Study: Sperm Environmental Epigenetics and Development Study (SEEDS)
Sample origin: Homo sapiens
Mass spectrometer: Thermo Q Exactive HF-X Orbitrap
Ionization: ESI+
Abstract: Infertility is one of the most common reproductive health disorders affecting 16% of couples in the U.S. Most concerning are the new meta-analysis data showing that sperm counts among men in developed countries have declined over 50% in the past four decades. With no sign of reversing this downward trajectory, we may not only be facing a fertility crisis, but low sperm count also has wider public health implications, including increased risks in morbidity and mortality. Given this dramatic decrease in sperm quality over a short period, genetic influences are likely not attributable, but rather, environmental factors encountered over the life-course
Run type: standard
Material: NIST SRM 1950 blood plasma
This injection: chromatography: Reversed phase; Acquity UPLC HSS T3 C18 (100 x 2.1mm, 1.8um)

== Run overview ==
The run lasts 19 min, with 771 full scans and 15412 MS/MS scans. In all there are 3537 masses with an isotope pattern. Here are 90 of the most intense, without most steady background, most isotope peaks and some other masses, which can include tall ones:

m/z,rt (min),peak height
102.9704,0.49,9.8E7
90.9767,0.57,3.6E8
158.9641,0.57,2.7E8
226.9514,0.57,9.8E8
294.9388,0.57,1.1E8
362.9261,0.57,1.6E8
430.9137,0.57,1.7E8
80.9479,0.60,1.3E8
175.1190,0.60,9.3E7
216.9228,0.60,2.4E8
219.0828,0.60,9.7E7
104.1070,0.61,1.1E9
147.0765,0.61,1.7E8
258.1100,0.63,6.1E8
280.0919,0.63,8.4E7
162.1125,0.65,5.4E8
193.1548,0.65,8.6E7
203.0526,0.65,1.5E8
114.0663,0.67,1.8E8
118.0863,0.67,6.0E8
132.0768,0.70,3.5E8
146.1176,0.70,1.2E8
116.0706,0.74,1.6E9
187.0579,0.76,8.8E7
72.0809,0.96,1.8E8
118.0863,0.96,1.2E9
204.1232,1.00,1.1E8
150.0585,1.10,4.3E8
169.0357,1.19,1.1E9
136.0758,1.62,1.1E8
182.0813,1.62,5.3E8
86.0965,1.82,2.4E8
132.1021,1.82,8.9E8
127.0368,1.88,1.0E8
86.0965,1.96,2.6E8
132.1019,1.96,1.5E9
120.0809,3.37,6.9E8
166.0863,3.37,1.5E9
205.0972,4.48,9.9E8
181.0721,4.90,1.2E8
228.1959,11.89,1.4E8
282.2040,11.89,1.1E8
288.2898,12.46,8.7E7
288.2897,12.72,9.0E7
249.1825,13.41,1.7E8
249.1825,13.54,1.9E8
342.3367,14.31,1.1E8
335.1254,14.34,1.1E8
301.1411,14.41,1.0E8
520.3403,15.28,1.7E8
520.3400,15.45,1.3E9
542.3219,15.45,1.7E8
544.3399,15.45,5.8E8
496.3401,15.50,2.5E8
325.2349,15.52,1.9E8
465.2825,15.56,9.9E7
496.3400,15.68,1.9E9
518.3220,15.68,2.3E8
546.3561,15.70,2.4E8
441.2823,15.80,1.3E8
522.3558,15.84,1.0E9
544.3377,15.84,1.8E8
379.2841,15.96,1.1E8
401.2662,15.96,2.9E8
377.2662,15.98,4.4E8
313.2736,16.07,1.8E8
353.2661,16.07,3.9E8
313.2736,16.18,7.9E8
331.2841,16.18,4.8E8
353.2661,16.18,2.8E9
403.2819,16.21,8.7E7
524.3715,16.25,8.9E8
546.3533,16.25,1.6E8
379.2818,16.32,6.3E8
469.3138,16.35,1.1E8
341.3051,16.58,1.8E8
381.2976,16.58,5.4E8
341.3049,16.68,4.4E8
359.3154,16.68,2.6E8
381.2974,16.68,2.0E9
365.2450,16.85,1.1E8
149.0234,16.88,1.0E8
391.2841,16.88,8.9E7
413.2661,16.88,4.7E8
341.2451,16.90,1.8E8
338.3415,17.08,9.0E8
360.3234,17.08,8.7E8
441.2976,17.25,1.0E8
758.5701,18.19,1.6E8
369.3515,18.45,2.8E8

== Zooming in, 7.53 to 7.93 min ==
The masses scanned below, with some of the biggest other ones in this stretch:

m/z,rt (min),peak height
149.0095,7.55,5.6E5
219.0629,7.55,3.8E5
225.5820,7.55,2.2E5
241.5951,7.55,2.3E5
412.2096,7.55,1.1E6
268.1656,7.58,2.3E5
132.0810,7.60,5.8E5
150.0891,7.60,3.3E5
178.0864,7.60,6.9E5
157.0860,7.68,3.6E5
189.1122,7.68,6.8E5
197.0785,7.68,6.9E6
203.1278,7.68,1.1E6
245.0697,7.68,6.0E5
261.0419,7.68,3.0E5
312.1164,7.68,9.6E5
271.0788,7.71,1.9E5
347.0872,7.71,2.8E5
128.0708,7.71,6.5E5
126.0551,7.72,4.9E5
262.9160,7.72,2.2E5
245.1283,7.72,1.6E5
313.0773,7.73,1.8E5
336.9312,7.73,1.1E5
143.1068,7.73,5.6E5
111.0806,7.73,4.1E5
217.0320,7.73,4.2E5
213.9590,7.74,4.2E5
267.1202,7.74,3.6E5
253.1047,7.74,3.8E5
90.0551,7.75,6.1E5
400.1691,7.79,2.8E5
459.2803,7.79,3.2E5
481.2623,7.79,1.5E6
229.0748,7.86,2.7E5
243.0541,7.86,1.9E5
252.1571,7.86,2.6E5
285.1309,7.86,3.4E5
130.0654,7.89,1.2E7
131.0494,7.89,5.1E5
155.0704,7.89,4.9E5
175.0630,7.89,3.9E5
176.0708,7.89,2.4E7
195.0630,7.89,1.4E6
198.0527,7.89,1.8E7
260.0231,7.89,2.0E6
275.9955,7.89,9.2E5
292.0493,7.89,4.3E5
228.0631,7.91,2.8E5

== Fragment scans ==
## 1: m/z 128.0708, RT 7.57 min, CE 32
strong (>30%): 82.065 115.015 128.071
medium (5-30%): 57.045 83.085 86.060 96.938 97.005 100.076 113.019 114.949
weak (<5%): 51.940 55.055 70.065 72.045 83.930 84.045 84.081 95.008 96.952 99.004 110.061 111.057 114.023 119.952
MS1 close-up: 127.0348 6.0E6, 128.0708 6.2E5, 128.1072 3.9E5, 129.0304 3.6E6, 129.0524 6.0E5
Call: Composition C6H10NO2+; not identified further. A better scan would help confirm this. The spectrum may be mixed.

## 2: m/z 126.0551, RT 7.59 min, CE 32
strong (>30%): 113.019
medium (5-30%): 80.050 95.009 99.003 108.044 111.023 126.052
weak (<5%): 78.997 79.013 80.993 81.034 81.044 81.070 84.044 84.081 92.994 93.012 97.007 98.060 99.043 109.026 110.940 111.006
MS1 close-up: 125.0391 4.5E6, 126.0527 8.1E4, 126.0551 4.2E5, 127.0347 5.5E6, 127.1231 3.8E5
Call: Best ion formula, uncertain: C6H8NO2+. Some main peaks are unassigned, so the spectrum may be mixed. The spectrum may be mixed.

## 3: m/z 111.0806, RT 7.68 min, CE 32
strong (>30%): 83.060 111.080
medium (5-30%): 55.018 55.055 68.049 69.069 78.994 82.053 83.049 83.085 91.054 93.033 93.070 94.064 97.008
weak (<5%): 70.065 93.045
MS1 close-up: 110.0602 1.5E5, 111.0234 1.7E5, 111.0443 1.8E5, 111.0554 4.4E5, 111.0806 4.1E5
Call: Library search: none. No formula scored well. Mass differences fit H2O to 93.070, C2H4 to 83.049. Fragments with one fitting formula: 93.070 C7H9+, 83.085 C6H11+, 83.060 C4H7N2+, 83.049 C5H7O+, 70.065 C4H8N+, 69.069 C5H9+, 68.049 C4H6N+, 55.055 C4H7+, 55.018 C3H3O+. The spectrum may be mixed.

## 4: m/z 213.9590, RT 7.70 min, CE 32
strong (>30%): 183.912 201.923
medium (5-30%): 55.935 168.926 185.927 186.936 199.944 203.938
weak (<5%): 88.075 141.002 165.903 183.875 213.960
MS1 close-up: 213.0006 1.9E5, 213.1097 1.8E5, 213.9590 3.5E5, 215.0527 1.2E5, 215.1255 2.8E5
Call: Likely inorganic or metal-containing ion.

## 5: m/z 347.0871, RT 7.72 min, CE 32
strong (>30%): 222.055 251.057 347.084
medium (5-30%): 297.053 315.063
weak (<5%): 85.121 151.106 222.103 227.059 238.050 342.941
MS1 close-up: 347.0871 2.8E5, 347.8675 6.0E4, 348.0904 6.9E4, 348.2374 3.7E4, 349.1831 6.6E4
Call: Tentatively COC(=O)c1c(C)nc(CO)c(C(=O)O)c1-c1ccccc1[N+](=O)[O-] or a related isomer (C16H14N2O7, [M+H]+). Class: Benzene and substituted derivatives.
Annotated peaks:
- 222.055 C14H8NO2+ loss of C2H7NO5
- 251.057 C15H9NO3+•
- 347.084 C16H15N2O7+ (precursor)
Ranked candidates for C16H14N2O7 [M+H]+:
- COC(=O)c1c(C)nc(CO)c(C(=O)O)c1-c1ccccc1[N+](=O)[O-], p=0.35
- COC(=O)c1c(C)nc(CO)c(C(=O)O)c1-c1cccc([N+](=O)[O-])c1 (in silico), p=0.04
- none of these, p=0.61

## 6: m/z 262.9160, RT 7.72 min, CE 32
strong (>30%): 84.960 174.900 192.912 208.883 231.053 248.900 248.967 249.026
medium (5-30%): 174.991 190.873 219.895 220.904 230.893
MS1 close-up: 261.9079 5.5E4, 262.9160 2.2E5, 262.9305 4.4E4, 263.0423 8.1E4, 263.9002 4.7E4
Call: Likely inorganic or metal-containing ion.

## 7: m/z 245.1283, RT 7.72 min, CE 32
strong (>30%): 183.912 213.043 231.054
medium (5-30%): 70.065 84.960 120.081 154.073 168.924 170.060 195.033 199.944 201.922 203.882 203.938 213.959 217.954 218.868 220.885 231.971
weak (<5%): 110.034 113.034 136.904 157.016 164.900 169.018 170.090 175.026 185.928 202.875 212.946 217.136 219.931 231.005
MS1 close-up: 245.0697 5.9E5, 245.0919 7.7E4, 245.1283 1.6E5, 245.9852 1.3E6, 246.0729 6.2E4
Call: Best ion formula, uncertain: C14H17N2O2+. Some main peaks are unassigned, so the spectrum may be mixed. The spectrum may be mixed.

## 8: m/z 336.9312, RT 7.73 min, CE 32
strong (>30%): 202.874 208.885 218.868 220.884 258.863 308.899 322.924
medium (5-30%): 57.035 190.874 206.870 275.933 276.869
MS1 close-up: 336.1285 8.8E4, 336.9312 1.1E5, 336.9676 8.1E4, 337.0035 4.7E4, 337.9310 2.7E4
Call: Likely inorganic or metal-containing ion. The spectrum may be mixed.

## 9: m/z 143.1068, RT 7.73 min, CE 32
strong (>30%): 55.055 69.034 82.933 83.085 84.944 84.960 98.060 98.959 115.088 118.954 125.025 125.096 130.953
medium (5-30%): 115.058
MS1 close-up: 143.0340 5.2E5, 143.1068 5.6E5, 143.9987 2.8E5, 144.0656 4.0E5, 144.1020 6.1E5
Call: Best ion formula, uncertain: C8H15O2+. A better scan would help confirm this. The spectrum may be mixed.

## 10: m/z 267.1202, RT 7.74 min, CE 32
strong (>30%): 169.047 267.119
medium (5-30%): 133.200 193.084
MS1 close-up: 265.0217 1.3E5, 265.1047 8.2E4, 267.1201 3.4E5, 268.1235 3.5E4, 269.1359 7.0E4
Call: Best ion formula, uncertain: C12H20NaO5+. Another ion of the same compound would help confirm this.
Annotated peaks:
- 169.047 C6H10NaO4+ loss of C6H10O
- 193.084 C9H14NaO3+ loss of C3H6O2
- 267.119 C12H20NaO5+ (precursor)

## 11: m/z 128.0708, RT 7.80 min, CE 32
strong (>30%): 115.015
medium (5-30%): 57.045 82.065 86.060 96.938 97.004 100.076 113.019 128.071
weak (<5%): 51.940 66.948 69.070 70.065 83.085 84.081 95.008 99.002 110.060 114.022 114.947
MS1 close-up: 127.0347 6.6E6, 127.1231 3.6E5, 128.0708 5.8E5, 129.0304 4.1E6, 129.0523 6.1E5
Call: Composition C6H10NO2+; not identified further. A better scan would help confirm this. Some main peaks are unassigned, so the spectrum may be mixed. The spectrum may be mixed.

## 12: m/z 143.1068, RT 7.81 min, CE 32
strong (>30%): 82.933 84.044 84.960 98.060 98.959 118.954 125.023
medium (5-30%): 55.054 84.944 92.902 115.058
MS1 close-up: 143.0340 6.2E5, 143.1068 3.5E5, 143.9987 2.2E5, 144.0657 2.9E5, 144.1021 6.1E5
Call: Best ion formula, uncertain: C8H15O2+. This spectrum alone may not be enough to confirm it. The spectrum may be mixed.

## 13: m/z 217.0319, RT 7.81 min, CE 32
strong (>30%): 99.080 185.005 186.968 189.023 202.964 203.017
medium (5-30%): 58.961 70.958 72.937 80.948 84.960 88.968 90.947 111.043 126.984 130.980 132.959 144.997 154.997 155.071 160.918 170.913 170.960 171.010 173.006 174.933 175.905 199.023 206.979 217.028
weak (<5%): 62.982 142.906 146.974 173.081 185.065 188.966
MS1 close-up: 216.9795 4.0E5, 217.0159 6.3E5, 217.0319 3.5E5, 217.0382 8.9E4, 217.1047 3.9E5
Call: Best ion formula, uncertain: C6H10NaO7+. This spectrum alone may not be enough to confirm it. The spectrum may be mixed.

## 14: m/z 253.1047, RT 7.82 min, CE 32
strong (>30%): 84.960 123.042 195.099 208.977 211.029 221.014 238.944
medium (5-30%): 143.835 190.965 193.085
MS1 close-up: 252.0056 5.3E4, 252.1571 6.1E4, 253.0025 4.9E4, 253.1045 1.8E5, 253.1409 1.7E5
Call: Likely inorganic or metal-containing ion. The spectrum may be mixed.

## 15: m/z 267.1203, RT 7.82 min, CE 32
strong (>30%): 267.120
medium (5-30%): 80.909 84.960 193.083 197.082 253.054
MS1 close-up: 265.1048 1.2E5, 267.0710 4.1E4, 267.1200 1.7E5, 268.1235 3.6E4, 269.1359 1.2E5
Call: Best ion formula, uncertain: C12H20NaO5+. Another ion of the same compound would help confirm this.

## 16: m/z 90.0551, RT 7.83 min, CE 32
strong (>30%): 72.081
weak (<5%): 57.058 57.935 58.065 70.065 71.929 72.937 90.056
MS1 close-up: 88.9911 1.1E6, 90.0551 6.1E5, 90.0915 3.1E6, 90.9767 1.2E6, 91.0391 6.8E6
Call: Composition C3H8NO2+; not identified further. Some main peaks are unassigned, so the spectrum may be mixed. The spectrum may be mixed.

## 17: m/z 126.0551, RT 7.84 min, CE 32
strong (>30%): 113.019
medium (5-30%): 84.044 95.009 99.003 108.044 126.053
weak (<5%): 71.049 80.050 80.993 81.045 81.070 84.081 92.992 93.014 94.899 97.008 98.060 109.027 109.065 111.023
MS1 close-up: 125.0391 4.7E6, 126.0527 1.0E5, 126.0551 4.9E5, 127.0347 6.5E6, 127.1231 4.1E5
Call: Best ion formula, uncertain: C6H8NO2+. Some main peaks are unassigned, so the spectrum may be mixed. The spectrum may be mixed.

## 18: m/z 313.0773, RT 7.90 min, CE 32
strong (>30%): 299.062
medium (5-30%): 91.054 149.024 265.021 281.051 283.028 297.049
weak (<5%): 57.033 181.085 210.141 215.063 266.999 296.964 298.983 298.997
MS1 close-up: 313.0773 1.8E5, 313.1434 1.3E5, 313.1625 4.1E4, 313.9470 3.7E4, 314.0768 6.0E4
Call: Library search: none. No formula scored well. Mass differences fit CH4O to 281.051. Fragments with one fitting formula: 91.054 C7H7+. Often a marker: 91.054 (benzyl or tropylium); isomers are possible.

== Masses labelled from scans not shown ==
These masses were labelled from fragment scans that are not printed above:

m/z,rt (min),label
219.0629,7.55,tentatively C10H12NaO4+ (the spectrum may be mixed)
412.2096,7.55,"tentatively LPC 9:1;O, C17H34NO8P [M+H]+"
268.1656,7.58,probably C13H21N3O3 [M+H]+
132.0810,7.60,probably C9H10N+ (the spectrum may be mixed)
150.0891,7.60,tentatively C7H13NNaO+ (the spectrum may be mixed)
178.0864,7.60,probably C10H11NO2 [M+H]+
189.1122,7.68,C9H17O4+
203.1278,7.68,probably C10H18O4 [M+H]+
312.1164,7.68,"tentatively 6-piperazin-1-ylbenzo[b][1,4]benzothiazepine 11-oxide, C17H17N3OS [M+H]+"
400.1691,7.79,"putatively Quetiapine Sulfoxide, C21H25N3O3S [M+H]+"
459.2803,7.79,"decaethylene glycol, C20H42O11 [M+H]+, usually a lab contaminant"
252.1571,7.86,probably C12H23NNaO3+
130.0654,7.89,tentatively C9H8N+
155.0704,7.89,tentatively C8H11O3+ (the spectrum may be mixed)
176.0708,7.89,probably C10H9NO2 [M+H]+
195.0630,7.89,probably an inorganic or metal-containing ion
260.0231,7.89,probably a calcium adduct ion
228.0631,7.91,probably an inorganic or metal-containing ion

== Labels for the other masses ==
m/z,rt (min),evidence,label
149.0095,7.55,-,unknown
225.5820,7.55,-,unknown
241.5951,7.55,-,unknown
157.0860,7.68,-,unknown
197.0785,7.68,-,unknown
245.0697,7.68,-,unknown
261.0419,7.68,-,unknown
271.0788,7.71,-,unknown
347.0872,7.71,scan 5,"tentatively COC(=O)c1c(C)nc(CO)c(C(=O)O)c1-c1ccccc1[N+](=O)[O-] or an isomer, C16H14N2O7 [M+H]+"
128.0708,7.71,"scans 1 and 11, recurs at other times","probably C6H10NO2+ (the spectrum may be mixed) (perhaps background, or a peak's tail)"
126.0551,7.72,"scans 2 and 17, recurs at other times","tentatively C6H8NO2+ (the spectrum may be mixed) (perhaps background, or a peak's tail)"
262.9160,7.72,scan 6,probably an inorganic or metal-containing ion
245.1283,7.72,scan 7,tentatively C14H17N2O2+ (the spectrum may be mixed)
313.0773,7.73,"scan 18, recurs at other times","unknown (perhaps background, or a peak's tail)"
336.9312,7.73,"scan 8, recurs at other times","probably an inorganic or metal-containing ion (perhaps background, or a peak's tail)"
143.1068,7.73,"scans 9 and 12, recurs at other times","tentatively C8H15O2+ (the spectrum may be mixed) (perhaps background, or a peak's tail)"
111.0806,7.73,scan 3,unknown
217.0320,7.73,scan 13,tentatively C6H10NaO7+ (the spectrum may be mixed)
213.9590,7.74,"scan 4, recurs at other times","probably an inorganic or metal-containing ion (perhaps background, or a peak's tail)"
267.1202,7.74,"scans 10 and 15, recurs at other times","tentatively C12H20NaO5+ (perhaps background, or a peak's tail)"
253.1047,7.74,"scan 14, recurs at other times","probably an inorganic or metal-containing ion (perhaps background, or a peak's tail)"
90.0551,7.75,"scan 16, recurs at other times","probably C3H8NO2+ (the spectrum may be mixed) (perhaps background, or a peak's tail)"
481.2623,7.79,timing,"probably [M+Na]+ of the molecule that gives 459.2803 (decaethylene glycol), usually a lab contaminant"
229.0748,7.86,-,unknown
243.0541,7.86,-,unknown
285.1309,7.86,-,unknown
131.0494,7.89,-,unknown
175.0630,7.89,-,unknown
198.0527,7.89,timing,probably [M+Na]+ of the molecule that gives 176.0708 (C10H9NO2)
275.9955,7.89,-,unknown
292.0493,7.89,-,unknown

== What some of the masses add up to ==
- At 7.79 min, 2 masses probably come from one molecule, decaethylene glycol (C20H42O11), usually a lab contaminant: 459.2803 [M+H]+ and 481.2623 [M+Na]+.
- At 7.89 min, 2 masses probably come from one molecule, C10H9NO2: 176.0708 [M+H]+ and 198.0527 [M+Na]+.